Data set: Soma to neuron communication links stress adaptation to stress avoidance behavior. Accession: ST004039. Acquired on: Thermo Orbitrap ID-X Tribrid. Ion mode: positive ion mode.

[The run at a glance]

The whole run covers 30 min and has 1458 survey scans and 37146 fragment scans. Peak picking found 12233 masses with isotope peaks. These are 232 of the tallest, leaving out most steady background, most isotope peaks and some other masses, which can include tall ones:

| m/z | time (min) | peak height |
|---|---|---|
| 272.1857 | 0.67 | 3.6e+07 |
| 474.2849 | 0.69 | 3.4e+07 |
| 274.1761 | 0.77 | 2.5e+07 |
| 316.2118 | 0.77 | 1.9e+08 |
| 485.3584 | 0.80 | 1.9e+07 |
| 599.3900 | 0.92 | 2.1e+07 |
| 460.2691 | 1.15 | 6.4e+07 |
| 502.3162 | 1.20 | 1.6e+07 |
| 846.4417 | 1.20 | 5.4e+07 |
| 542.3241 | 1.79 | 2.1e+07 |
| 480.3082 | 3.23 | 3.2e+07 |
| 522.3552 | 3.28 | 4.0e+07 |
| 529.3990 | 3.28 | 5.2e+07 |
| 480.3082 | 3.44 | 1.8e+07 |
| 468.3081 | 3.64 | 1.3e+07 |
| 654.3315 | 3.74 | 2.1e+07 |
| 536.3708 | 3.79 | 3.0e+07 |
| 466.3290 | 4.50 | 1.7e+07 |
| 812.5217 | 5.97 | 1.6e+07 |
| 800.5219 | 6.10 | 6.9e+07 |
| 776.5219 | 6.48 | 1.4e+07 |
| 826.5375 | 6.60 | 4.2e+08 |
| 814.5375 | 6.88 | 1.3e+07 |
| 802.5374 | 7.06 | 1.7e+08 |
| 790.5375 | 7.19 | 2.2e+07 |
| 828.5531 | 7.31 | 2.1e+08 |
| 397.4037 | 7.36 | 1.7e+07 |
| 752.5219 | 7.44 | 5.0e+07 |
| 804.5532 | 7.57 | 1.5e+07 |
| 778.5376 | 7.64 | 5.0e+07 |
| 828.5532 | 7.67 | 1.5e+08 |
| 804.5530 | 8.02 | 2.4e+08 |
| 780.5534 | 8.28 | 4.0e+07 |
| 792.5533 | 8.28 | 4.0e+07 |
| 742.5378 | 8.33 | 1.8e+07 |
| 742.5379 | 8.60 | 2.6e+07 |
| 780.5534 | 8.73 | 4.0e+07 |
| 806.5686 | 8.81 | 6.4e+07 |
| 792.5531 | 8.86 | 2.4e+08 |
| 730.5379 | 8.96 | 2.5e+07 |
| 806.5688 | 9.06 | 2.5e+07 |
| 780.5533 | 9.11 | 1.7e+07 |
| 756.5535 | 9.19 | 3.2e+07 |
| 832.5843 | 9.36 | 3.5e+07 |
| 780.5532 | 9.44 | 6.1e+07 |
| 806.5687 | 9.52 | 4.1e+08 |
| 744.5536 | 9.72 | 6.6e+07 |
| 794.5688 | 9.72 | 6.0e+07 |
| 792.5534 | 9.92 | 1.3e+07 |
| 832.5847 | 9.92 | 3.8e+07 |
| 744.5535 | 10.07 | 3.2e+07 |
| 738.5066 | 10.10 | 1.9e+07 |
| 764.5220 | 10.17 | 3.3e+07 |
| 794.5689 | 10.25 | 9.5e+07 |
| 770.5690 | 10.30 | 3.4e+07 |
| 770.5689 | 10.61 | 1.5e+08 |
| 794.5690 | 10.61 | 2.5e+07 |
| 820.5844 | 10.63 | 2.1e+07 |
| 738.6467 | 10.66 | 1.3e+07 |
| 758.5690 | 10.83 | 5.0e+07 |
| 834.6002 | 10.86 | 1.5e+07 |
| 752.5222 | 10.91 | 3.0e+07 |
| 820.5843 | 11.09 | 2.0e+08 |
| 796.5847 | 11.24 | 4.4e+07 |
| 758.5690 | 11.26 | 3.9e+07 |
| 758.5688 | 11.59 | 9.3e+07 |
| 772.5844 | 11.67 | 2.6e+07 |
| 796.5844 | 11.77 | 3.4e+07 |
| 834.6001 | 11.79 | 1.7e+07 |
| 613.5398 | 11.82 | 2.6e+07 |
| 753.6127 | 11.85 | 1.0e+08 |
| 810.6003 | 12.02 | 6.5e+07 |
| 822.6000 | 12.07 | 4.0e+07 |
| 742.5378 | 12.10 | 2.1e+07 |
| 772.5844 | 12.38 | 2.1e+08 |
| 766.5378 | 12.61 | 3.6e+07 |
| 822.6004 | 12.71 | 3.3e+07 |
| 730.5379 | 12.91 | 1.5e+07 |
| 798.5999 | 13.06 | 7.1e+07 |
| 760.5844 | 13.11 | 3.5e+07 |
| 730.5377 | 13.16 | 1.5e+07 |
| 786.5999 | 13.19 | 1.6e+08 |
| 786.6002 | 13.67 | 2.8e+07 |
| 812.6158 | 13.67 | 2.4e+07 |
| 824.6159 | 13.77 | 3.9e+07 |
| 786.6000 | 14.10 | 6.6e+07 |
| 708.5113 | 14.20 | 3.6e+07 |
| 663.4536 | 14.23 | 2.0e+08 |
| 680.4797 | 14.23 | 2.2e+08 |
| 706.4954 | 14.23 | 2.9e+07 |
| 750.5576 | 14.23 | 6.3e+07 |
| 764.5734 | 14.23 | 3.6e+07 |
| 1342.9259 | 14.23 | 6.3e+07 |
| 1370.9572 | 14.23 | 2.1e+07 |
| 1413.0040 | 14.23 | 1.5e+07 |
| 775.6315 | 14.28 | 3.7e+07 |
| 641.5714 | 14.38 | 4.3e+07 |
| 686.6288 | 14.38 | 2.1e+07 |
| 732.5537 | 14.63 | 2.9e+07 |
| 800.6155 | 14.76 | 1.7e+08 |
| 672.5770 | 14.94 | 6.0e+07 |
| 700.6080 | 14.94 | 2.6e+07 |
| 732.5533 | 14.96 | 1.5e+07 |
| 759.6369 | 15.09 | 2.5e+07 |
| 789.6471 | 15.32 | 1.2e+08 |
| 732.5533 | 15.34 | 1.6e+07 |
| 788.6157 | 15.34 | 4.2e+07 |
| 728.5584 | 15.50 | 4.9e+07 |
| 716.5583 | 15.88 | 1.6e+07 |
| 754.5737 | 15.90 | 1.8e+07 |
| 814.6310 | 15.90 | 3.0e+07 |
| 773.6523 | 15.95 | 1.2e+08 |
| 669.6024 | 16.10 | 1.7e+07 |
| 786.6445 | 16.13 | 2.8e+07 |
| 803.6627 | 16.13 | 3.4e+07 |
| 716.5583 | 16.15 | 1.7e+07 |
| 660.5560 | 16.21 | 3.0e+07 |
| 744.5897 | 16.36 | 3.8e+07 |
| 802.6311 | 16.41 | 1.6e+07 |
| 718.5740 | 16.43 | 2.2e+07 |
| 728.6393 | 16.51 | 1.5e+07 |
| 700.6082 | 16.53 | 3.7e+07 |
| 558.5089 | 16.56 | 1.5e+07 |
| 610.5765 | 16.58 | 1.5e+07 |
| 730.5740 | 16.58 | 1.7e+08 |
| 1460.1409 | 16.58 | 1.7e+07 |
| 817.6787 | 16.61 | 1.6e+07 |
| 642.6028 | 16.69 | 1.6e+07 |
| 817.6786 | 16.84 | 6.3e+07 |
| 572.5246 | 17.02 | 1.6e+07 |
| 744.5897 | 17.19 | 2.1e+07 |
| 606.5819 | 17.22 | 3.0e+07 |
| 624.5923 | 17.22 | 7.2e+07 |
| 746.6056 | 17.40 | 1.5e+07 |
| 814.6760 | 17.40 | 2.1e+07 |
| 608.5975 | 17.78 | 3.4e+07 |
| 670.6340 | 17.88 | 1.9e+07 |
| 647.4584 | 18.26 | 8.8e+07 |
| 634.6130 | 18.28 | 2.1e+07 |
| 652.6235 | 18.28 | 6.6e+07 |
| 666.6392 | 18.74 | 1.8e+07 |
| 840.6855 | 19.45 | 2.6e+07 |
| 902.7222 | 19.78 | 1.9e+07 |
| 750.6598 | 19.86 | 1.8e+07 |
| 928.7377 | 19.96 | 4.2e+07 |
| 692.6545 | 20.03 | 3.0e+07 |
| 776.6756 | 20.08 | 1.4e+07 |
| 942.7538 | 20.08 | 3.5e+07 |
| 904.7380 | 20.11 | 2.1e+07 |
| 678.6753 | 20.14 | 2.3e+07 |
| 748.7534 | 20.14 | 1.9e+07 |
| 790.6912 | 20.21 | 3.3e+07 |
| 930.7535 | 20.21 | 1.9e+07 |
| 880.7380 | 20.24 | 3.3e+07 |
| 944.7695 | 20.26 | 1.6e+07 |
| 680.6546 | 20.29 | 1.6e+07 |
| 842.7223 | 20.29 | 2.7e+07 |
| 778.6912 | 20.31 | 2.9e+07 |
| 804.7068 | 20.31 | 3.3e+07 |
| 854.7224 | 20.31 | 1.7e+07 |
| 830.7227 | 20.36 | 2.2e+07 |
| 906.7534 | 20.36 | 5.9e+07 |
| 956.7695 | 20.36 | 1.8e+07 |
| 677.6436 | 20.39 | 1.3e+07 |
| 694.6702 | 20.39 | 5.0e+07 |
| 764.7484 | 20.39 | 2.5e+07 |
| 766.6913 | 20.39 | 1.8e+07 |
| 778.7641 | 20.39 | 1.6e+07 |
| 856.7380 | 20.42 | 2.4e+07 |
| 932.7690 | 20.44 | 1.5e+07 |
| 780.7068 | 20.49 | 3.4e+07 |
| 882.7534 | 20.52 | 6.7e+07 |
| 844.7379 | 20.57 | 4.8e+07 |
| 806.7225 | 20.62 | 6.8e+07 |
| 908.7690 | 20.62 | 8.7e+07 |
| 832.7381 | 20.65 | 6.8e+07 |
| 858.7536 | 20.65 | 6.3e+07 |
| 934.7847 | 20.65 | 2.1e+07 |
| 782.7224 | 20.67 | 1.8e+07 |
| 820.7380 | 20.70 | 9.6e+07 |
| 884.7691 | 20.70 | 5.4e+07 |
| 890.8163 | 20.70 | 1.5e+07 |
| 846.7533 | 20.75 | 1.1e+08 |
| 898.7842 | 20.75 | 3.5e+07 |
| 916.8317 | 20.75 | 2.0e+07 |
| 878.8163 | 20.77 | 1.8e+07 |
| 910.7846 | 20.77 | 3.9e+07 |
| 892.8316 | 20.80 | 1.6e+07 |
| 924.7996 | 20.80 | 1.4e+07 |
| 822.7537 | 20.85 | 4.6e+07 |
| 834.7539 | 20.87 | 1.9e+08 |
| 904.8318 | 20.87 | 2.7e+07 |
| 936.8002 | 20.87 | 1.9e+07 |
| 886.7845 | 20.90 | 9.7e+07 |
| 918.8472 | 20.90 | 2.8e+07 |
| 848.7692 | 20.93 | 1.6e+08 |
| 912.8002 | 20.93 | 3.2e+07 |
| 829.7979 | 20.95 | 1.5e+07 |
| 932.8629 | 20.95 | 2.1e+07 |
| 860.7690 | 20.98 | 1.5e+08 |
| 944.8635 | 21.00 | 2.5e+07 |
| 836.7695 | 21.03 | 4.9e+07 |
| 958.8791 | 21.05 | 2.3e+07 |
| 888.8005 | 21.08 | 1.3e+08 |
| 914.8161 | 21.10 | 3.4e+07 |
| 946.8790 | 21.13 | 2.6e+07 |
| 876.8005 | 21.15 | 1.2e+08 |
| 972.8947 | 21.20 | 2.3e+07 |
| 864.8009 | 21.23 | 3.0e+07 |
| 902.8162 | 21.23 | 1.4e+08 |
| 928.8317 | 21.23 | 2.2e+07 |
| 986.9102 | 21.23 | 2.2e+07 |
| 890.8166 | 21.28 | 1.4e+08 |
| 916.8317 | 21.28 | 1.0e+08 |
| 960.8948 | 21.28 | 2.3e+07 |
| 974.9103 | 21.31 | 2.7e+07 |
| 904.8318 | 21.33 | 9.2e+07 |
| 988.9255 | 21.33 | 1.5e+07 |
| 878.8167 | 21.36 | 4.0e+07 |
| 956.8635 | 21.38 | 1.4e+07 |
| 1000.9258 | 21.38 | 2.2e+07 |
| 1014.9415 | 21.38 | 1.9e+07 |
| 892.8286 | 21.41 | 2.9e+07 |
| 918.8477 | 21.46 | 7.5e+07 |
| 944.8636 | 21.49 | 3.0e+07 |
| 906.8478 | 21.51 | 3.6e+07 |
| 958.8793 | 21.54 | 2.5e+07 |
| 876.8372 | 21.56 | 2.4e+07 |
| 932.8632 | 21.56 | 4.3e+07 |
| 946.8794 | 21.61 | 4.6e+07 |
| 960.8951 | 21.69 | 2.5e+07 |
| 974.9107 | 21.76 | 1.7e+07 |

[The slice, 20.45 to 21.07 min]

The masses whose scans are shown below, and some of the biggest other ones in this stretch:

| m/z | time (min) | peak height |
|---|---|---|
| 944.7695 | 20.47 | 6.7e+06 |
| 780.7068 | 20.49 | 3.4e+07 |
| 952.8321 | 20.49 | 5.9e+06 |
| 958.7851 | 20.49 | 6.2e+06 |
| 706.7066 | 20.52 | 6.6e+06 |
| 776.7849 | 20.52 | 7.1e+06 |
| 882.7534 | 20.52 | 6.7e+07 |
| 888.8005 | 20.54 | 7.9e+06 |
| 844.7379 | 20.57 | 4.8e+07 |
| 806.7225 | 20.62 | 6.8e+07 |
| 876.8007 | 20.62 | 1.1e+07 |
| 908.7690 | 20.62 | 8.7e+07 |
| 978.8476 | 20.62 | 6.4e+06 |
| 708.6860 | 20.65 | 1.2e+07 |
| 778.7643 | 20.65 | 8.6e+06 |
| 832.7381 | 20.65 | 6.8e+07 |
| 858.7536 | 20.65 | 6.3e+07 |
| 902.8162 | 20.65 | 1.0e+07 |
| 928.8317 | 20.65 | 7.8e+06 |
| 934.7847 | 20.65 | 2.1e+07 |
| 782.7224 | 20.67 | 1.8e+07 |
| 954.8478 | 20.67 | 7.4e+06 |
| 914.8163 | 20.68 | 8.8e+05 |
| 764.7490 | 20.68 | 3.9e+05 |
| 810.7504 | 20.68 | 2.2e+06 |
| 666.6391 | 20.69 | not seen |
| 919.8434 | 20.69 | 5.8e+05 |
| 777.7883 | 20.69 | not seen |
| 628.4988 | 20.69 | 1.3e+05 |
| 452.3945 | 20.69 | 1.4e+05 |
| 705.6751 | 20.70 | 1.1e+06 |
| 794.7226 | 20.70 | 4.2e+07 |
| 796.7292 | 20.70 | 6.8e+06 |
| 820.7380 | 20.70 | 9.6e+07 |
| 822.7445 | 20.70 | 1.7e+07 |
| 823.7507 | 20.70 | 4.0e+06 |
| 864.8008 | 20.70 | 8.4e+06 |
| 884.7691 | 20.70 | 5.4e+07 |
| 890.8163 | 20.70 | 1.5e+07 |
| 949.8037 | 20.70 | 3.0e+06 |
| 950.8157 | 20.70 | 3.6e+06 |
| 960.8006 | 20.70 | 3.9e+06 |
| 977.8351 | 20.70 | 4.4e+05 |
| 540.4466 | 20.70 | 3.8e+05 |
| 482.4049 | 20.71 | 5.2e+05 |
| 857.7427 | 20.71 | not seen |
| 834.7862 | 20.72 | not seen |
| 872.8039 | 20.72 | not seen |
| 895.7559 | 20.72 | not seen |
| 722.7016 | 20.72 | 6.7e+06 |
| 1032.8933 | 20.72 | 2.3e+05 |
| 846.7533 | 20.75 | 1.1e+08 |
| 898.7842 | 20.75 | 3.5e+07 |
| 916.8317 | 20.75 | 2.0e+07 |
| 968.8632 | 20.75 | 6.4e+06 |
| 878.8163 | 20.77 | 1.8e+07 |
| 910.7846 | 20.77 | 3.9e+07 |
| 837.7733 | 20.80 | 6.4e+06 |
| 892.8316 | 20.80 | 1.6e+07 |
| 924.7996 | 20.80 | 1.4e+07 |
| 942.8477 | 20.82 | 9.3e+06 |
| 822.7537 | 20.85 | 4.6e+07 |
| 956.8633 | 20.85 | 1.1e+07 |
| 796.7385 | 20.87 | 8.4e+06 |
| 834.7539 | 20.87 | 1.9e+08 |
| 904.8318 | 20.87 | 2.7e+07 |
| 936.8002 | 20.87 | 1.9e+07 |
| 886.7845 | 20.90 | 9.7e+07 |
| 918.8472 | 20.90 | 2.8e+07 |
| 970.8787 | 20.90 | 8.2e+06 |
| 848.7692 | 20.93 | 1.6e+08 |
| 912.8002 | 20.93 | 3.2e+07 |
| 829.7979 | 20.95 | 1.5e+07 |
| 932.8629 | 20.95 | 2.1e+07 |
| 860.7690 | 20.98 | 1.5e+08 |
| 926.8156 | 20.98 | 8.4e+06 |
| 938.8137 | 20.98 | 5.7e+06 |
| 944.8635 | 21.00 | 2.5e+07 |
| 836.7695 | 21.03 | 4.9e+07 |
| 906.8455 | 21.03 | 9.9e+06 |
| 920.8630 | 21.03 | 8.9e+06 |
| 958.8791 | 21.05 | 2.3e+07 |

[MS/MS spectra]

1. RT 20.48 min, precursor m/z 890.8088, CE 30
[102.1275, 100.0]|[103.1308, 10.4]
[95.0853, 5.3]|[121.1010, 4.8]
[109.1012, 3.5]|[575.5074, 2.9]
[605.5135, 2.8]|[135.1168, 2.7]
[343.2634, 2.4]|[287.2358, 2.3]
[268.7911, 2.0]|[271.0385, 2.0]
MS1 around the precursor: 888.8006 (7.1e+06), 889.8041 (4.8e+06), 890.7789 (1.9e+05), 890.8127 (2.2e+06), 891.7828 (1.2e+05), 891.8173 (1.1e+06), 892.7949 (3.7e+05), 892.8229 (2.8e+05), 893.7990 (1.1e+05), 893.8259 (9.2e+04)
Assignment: Best ion formula, uncertain: C56H106NO6+. What was isolated is the M+2 isotope of that ion. Confidence 0.72.

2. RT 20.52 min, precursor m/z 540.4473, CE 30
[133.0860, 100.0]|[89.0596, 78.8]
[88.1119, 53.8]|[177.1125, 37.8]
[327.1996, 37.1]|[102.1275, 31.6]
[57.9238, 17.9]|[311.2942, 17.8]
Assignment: Ion formula C28H62NO8+; adduct and structure open. Confidence 0.98. Class: Organooxygen compounds.

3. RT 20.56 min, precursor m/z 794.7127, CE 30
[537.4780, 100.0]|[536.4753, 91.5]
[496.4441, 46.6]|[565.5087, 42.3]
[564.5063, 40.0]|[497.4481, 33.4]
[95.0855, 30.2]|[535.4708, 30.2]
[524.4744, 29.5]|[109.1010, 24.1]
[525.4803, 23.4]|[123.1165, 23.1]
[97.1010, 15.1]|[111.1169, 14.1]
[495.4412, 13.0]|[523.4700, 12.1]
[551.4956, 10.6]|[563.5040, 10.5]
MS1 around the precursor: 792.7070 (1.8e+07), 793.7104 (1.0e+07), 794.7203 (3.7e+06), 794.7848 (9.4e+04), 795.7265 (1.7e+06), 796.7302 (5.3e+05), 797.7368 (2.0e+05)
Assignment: Small ions: 123.1165 C9H15+, 111.1169 C8H15+, 109.1010 C8H13+, 97.1010 C7H13+, 95.0855 C7H11+.

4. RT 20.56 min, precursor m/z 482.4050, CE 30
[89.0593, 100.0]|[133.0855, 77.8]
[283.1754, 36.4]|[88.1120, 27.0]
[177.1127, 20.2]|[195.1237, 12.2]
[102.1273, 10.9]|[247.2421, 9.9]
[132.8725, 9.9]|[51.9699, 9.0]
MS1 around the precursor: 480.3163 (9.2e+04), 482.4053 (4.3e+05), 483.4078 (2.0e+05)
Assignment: Ion formula C25H56NO7+; adduct and structure open. Confidence 0.98. Class: Organooxygen compounds.
Peaks:
- 247.2421 C18H31+
- 283.1754 C12H27O7+ loss of C13H29N

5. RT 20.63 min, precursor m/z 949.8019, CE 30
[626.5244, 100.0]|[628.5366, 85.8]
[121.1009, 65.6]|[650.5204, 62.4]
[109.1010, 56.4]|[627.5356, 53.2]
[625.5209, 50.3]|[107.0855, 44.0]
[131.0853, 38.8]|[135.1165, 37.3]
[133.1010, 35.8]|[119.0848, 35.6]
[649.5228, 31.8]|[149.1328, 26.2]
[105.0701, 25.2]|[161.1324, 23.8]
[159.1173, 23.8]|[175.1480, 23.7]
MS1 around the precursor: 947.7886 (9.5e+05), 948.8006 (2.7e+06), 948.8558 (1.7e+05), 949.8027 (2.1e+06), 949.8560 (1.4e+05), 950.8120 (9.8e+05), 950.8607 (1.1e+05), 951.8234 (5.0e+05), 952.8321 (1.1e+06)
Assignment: Ion formula C61H106NO6+; adduct and structure open. Confidence 0.91. Class: Glycerolipids. What was isolated is the M+1 isotope of that ion.

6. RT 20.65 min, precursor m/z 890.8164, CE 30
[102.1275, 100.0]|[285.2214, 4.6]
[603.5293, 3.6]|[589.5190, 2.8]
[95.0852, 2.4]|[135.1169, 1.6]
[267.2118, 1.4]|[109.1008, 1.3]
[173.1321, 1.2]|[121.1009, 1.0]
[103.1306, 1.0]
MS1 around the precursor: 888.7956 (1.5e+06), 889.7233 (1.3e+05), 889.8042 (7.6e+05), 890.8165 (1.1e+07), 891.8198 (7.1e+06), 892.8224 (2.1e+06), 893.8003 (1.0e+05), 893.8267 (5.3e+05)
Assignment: Best ion formula, uncertain: C56H108NO6+. Confidence 0.71.
Peaks:
- 285.2214 C20H29O+

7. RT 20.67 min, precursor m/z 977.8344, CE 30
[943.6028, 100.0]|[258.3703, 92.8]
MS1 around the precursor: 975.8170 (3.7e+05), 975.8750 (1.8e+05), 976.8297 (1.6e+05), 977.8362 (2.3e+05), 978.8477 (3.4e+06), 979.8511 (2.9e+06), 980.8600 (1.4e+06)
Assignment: Best ion formula, uncertain: C63H110NO6+. What was isolated is the M+1 isotope of that ion.

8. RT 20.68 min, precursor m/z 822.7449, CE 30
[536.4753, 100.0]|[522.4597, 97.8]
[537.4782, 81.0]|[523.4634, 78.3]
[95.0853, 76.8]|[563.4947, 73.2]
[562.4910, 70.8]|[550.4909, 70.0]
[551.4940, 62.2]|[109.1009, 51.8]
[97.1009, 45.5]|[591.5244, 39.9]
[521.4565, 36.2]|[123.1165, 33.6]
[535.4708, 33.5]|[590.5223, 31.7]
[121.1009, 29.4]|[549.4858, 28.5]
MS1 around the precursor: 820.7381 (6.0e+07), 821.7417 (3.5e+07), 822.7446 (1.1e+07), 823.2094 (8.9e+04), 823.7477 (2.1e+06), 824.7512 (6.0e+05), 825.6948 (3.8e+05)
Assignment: Ion formula C51H98NO6+; adduct and structure open. What was isolated is the M+2 isotope of that ion.

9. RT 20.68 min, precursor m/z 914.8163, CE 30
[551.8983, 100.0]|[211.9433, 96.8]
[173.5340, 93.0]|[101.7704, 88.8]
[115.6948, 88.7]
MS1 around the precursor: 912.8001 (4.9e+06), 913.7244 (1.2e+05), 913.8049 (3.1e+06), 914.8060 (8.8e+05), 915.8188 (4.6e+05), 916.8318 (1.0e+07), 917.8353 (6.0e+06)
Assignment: Best ion formula, uncertain: C58H108NO6+. This scan alone may not settle the call. Much of the strong signal is not assigned to this ion.

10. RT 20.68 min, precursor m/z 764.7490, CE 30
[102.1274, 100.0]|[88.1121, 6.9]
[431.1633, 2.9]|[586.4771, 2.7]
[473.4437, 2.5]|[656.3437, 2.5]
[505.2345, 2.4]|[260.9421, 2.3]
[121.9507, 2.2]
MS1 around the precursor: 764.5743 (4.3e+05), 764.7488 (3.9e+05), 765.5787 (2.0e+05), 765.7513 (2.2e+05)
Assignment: Best ion formula, uncertain: C49H98NO4+. This scan alone may not settle the call. Confidence 0.70. The spectrum may be mixed.

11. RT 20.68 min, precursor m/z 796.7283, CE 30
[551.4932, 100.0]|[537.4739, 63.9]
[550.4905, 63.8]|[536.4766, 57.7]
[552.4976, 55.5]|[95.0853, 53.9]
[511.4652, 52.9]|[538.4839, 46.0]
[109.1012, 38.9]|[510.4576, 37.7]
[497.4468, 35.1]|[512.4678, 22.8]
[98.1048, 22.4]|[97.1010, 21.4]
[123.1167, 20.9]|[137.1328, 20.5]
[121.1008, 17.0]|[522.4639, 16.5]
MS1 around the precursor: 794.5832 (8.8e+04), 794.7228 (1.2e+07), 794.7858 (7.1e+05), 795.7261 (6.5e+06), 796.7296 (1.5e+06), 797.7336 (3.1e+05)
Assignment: Small ions: 123.1167 C9H15+, 121.1008 C9H13+, 109.1012 C8H13+, 97.1010 C7H13+, 95.0853 C7H11+.

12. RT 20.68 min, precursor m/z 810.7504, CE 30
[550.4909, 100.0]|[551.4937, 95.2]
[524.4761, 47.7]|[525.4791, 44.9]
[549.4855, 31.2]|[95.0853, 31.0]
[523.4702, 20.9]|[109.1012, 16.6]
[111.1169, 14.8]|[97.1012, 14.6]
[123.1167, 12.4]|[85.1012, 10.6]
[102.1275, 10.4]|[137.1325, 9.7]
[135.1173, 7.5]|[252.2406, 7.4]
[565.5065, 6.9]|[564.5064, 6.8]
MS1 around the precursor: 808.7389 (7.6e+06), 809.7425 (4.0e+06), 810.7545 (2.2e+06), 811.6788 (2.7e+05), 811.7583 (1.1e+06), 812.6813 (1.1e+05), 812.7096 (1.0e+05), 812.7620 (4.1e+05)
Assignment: Small ions: 137.1325 C10H17+, 123.1167 C9H15+, 111.1169 C8H15+, 109.1012 C8H13+, 102.1275 C6H16N+, 97.1012 C7H13+, 95.0853 C7H11+, 85.1012 C6H13+.

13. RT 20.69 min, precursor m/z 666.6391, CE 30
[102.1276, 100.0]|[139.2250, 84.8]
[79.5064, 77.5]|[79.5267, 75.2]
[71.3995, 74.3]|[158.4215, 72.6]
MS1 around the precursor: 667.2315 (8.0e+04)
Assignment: Ion formula C42H84NO4+; adduct and structure open. This scan alone may not settle the call. Much of the strong signal is not assigned to this ion.

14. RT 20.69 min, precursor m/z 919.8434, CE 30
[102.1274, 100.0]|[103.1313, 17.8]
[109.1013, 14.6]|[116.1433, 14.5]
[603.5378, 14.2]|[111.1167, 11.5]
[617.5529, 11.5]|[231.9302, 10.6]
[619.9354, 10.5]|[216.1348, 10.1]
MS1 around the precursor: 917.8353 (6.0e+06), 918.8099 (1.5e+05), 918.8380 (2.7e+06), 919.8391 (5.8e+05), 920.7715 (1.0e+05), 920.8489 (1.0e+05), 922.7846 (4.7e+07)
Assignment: Ion formula C57H111N2O6+; adduct and structure open. Another ion of the same compound would help confirm this. Confidence 0.98.
Peaks:
- 102.1274 C6H16N+
- 109.1013 C8H13+
- 111.1167 C8H15+
- 116.1433 C7H18N+

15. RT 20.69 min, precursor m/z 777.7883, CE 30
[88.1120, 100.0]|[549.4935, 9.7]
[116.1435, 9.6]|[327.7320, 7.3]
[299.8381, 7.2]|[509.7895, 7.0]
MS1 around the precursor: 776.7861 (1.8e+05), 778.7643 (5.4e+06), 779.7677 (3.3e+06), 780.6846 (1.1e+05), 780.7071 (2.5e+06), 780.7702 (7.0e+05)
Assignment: Small ions: 116.1435 C7H18N+, 88.1120 C5H14N+.

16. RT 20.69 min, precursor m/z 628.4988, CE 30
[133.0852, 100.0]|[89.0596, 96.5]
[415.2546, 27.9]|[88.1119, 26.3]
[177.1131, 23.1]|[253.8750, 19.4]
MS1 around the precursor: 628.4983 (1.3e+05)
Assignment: Best ion formula, uncertain: C32H70NO10+. Confidence 0.64.
Peaks:
- 89.0596 C4H9O2+
- 133.0852 C6H13O3+

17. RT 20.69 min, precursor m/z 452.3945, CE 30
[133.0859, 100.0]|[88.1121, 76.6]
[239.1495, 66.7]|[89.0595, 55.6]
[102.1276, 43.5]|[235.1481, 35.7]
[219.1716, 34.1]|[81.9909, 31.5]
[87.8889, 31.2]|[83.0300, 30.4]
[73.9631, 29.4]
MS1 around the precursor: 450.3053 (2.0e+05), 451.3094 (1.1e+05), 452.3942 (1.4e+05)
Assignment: Best ion formula, uncertain: C24H54NO6+. Confidence 0.69.

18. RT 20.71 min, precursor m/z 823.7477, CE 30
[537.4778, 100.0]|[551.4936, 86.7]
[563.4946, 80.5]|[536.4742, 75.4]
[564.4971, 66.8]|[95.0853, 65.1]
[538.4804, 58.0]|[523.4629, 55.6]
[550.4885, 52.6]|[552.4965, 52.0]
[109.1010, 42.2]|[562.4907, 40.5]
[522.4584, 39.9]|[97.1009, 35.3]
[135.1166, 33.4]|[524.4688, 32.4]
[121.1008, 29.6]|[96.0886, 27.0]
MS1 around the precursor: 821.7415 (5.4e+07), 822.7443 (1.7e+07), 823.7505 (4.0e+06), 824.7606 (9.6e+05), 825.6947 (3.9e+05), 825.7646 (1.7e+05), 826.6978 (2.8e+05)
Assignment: Ion formula C50H99N2O6+; adduct and structure open. Another ion of the same compound would help confirm this.

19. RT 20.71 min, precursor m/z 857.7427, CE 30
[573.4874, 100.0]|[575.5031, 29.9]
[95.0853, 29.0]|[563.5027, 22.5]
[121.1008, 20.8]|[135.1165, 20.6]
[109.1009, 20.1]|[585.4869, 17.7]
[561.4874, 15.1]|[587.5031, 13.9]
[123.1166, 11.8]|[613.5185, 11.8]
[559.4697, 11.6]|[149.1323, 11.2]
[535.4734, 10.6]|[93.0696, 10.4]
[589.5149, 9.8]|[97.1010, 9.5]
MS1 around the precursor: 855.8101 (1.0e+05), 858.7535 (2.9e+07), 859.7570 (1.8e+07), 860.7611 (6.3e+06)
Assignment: Best ion formula, uncertain: C54H98NO6+.

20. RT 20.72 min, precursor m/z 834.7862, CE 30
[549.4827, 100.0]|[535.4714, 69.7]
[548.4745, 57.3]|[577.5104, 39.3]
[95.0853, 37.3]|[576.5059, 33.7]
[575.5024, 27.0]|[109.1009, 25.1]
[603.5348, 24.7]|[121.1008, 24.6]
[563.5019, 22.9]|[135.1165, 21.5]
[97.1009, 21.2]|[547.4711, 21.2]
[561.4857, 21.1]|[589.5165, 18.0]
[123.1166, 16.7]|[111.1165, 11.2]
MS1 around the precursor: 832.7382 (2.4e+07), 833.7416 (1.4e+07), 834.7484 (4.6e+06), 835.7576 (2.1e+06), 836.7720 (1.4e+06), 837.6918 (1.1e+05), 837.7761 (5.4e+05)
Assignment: Small ions: 135.1165 C10H15+, 123.1166 C9H15+, 121.1008 C9H13+, 111.1165 C8H15+, 109.1009 C8H13+, 97.1009 C7H13+, 95.0853 C7H11+.

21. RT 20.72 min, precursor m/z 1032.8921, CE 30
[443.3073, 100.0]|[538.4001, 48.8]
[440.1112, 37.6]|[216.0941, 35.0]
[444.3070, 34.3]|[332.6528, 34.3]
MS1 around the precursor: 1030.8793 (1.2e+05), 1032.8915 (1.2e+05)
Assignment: Best ion formula, uncertain: C67H118NO6+. This scan alone may not settle the call.

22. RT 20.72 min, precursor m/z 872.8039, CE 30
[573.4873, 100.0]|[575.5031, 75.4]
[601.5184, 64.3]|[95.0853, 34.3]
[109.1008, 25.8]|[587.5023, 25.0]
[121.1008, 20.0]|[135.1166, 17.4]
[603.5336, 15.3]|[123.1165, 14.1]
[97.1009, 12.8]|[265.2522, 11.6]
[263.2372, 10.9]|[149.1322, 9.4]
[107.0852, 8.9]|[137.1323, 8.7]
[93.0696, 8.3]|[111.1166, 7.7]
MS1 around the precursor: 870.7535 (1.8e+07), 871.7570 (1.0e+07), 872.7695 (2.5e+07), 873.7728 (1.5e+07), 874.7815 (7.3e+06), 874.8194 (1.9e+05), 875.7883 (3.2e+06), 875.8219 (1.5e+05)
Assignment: Best ion formula, uncertain: C56H106NO5+.
Peaks:
- 93.0696 C7H9+
- 95.0853 C7H11+
- 97.1009 C7H13+
- 107.0852 C8H11+
- 109.1008 C8H13+
- 111.1166 C8H15+
- 121.1008 C9H13+
- 123.1165 C9H15+
- 135.1166 C10H15+
- 137.1323 C10H17+
- 149.1322 C11H17+
- 263.2372 C18H31O+
- 265.2522 C18H33O+
- 573.4873 C37H65O4+
- 575.5031 C37H67O4+
- 587.5023 C38H67O4+
- 601.5184 C39H69O4+
- 603.5336 C39H71O4+

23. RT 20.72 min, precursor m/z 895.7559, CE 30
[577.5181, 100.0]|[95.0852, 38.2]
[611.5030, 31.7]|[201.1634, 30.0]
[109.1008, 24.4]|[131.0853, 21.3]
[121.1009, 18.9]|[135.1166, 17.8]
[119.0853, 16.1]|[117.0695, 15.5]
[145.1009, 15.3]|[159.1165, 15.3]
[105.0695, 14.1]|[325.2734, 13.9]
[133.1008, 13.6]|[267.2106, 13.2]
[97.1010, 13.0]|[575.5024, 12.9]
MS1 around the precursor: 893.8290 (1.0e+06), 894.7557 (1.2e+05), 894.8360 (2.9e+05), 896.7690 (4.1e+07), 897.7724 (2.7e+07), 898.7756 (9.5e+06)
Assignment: Best ion formula, uncertain: C57H100NO6+.

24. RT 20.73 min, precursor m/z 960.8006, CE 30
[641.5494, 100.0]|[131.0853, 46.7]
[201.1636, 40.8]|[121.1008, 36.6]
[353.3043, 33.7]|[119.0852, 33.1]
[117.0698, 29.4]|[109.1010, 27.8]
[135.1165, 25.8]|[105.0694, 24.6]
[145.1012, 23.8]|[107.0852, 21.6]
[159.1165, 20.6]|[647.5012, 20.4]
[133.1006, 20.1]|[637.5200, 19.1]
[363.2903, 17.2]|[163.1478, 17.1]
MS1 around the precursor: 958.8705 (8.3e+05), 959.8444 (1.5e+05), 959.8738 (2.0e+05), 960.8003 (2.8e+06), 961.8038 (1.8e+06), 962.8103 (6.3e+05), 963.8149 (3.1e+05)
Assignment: triacylglycerol; TG 59:9; C62H102O6; [M+NH4]+.
Peaks:
- 105.0694 C8H9+
- 107.0852 C8H11+
- 109.1010 C8H13+
- 117.0698 C9H9+
- 119.0852 C9H11+
- 121.1008 C9H13+
- 131.0853 C10H11+
- 133.1006 C10H13+
- 135.1165 C10H15+
- 145.1012 C11H13+
- 159.1165 C12H15+
- 163.1478 C12H19+
- 201.1636 C15H21+
- 353.3043 C22H41O3+
- 363.2903 C26H37N+•
- 641.5494 C42H73O4+
- 647.5012 C43H67O4+

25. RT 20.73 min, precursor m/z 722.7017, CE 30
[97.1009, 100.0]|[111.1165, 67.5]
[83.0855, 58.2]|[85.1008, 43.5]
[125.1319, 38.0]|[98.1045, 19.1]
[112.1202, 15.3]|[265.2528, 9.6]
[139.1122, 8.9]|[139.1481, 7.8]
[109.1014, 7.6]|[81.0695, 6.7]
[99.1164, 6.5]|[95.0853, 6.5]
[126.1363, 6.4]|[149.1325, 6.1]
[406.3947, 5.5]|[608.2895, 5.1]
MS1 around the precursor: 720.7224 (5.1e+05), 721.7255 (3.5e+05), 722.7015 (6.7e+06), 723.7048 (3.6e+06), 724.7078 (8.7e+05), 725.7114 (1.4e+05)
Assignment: Best ion formula, uncertain: C46H92NO4+. Confidence 0.85.
Peaks:
- 81.0695 C6H9+
- 83.0855 C6H11+
- 85.1008 C6H13+
- 95.0853 C7H11+
- 97.1009 C7H13+
- 99.1164 C7H15+
- 109.1014 C8H13+
- 111.1165 C8H15+
- 125.1319 C9H17+
- 139.1122 C9H15O+
- 139.1481 C10H19+
- 149.1325 C11H17+
- 265.2528 C18H33O+

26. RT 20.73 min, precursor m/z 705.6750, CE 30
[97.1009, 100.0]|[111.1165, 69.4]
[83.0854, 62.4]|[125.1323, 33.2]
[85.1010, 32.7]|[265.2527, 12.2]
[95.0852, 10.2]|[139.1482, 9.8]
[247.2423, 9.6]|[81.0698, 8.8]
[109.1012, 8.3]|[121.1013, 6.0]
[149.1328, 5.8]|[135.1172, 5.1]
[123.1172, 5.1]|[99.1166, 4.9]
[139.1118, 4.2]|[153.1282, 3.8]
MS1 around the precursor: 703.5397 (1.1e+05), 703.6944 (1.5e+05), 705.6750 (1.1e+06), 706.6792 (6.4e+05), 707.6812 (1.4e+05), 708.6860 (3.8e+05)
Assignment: Best ion formula, uncertain: C46H89O4+. Confidence 0.59.
Peaks:
- 81.0698 C6H9+
- 83.0854 C6H11+
- 85.1010 C6H13+
- 95.0852 C7H11+
- 97.1009 C7H13+
- 99.1166 C7H15+
- 109.1012 C8H13+
- 111.1165 C8H15+
- 121.1013 C9H13+
- 123.1172 C9H15+
- 125.1323 C9H17+
- 135.1172 C10H15+
- 139.1118 C9H15O+
- 139.1482 C10H19+
- 149.1328 C11H17+
- 247.2423 C18H31+
- 265.2527 C18H33O+

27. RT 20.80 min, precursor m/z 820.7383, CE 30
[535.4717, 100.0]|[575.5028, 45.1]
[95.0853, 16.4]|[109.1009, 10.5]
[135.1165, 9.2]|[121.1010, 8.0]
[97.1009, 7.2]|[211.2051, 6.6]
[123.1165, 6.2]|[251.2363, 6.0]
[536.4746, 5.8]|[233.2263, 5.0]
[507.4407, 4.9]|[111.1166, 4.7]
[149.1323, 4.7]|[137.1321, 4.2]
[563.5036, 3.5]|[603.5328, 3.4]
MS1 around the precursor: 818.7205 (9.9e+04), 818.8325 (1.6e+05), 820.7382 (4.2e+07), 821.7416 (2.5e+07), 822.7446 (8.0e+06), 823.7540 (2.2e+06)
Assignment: triacylglycerol; TG 48:2; C51H94O6; [M+NH4]+.
Peaks:
- 95.0853 C7H11+
- 97.1009 C7H13+
- 109.1009 C8H13+
- 111.1166 C8H15+
- 121.1010 C9H13+
- 123.1165 C9H15+
- 135.1165 C10H15+
- 137.1321 C10H17+
- 149.1323 C11H17+
- 211.2051 C14H27O+
- 233.2263 C17H29+
- 251.2363 C17H31O+
- 507.4407 C32H59O4+
- 535.4717 C34H63O4+
- 575.5028 C37H67O4+

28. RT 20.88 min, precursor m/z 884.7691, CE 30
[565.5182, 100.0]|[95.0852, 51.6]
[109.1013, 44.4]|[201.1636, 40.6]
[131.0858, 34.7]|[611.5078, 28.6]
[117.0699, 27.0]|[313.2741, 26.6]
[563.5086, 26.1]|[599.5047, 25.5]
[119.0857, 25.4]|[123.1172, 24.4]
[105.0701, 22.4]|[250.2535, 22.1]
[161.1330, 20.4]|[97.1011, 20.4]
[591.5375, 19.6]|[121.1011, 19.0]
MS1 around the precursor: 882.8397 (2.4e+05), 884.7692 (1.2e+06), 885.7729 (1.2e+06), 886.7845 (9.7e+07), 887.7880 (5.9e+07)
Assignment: Best ion formula, uncertain: C56H102NO6+.
Peaks:
- 95.0852 C7H11+
- 97.1011 C7H13+
- 105.0701 C8H9+
- 109.1013 C8H13+
- 117.0699 C9H9+
- 119.0857 C9H11+
- 121.1011 C9H13+
- 123.1172 C9H15+
- 131.0858 C10H11+
- 161.1330 C12H17+
- 201.1636 C15H21+
- 565.5182 C36H69O4+
- 591.5375 C41H69NO+•

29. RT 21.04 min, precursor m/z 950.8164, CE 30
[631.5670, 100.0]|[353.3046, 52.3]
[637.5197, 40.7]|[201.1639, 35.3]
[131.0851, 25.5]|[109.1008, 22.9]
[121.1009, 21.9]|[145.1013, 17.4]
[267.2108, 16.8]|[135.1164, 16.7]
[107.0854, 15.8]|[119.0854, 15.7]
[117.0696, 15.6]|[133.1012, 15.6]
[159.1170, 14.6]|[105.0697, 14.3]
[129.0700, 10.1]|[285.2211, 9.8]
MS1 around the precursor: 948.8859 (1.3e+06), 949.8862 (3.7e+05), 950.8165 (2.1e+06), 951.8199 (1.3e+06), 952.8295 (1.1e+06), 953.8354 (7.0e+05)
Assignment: Best ion formula, uncertain: C59H109NNaO6+. Another ion of the same compound would help confirm this. Confidence 0.77.
Peaks:
- 105.0697 C8H9+
- 107.0854 C8H11+
- 109.1008 C8H13+
- 117.0696 C9H9+
- 119.0854 C9H11+
- 121.1009 C9H13+
- 129.0700 C10H9+
- 131.0851 C10H11+
- 133.1012 C10H13+
- 135.1164 C10H15+
- 145.1013 C11H13+
- 159.1170 C12H15+
- 201.1639 C15H21+
- 267.2108 C20H27+
- 285.2211 C20H29O+
- 353.3046 C22H41O3+

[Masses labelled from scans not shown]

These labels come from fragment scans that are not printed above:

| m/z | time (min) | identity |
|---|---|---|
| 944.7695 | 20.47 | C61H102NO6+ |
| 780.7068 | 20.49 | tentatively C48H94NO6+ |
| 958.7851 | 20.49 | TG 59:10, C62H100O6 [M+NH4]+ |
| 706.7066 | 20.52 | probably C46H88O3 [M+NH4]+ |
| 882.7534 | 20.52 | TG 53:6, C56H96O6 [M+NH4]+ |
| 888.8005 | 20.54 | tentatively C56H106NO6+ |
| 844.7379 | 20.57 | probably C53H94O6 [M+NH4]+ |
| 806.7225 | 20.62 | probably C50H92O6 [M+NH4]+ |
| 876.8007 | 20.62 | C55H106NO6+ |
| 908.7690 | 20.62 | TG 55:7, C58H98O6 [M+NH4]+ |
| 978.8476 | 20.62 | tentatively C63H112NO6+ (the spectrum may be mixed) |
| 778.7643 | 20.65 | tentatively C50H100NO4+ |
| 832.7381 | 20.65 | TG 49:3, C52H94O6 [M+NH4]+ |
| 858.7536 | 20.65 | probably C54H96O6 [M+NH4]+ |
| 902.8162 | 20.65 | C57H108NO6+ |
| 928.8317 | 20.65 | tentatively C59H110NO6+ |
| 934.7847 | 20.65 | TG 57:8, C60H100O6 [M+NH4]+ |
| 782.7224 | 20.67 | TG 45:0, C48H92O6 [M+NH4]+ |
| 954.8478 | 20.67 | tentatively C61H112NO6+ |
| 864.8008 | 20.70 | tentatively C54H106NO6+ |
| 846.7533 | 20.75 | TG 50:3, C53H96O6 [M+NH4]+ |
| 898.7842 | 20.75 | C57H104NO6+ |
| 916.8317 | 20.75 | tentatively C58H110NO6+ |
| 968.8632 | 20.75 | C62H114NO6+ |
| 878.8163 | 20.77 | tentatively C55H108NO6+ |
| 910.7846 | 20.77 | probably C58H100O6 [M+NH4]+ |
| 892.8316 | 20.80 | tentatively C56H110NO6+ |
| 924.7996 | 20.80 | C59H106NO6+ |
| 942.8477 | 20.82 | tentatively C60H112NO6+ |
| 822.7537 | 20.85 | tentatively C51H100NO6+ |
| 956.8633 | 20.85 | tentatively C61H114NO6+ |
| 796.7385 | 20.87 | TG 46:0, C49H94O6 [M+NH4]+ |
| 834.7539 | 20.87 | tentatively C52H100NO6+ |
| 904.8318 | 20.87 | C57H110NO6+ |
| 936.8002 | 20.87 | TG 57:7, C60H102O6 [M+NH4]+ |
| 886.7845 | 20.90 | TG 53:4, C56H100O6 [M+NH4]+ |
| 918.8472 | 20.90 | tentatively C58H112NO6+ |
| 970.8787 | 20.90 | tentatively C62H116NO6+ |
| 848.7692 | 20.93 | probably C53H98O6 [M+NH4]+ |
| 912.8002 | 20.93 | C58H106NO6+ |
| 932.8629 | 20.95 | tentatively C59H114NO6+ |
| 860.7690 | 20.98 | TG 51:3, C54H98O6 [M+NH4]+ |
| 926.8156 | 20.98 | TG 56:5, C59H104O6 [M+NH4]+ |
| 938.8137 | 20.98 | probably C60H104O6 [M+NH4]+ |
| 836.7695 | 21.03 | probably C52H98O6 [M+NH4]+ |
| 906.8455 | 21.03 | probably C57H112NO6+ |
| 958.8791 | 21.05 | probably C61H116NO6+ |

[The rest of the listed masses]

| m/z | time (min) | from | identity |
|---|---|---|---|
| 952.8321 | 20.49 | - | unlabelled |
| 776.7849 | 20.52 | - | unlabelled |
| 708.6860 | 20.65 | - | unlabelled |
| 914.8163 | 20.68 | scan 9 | tentatively C58H108NO6+ (the spectrum may be mixed) |
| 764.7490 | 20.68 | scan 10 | tentatively C49H98NO4+ (the spectrum may be mixed) |
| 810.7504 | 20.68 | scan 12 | unlabelled |
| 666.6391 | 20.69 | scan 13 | probably C42H84NO4+ (the spectrum may be mixed) (not in the survey scan, so doubtful) |
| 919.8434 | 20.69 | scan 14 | probably C57H111N2O6+ |
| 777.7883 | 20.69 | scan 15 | unlabelled |
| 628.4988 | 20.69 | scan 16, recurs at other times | tentatively C32H70NO10+ (perhaps background, or a peak's tail) |
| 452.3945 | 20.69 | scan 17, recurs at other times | tentatively C24H54NO6+ (perhaps background, or a peak's tail) |
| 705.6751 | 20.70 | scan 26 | tentatively C46H89O4+ |
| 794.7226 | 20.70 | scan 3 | unlabelled |
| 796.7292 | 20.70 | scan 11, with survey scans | probably an isotope peak of 794.7226 |
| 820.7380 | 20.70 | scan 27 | TG 48:2, C51H94O6 [M+NH4]+ |
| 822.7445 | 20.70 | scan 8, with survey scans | probably an isotope peak of 820.7380 |
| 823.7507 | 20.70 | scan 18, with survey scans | probably an isotope peak of 820.7380, and not the ion that its scan alone suggests |
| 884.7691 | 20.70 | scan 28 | tentatively C56H102NO6+ |
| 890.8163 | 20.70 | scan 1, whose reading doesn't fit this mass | unlabelled |
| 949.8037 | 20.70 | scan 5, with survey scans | probably an isotope peak of 948.8006 |
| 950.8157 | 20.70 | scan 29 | tentatively C59H109NNaO6+ |
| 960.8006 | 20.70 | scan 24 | TG 59:9, C62H102O6 [M+NH4]+ |
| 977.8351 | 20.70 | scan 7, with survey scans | probably an isotope peak of 976.8302 |
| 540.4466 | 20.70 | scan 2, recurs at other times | C28H62NO8+ (perhaps background, or a peak's tail) |
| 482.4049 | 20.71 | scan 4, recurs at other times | C25H56NO7+ (perhaps background, or a peak's tail) |
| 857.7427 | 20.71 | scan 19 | perhaps an isotope peak of C54H98NO6+ (not in the survey scan, so doubtful) |
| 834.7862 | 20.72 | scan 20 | unlabelled |
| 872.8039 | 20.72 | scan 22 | tentatively C56H106NO5+ (not in the survey scan, so doubtful) |
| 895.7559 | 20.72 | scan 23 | perhaps an isotope peak of C57H100NO6+ (not in the survey scan, so doubtful) |
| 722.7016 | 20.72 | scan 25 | tentatively C46H92NO4+ |
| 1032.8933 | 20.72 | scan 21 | tentatively C67H118NO6+ |
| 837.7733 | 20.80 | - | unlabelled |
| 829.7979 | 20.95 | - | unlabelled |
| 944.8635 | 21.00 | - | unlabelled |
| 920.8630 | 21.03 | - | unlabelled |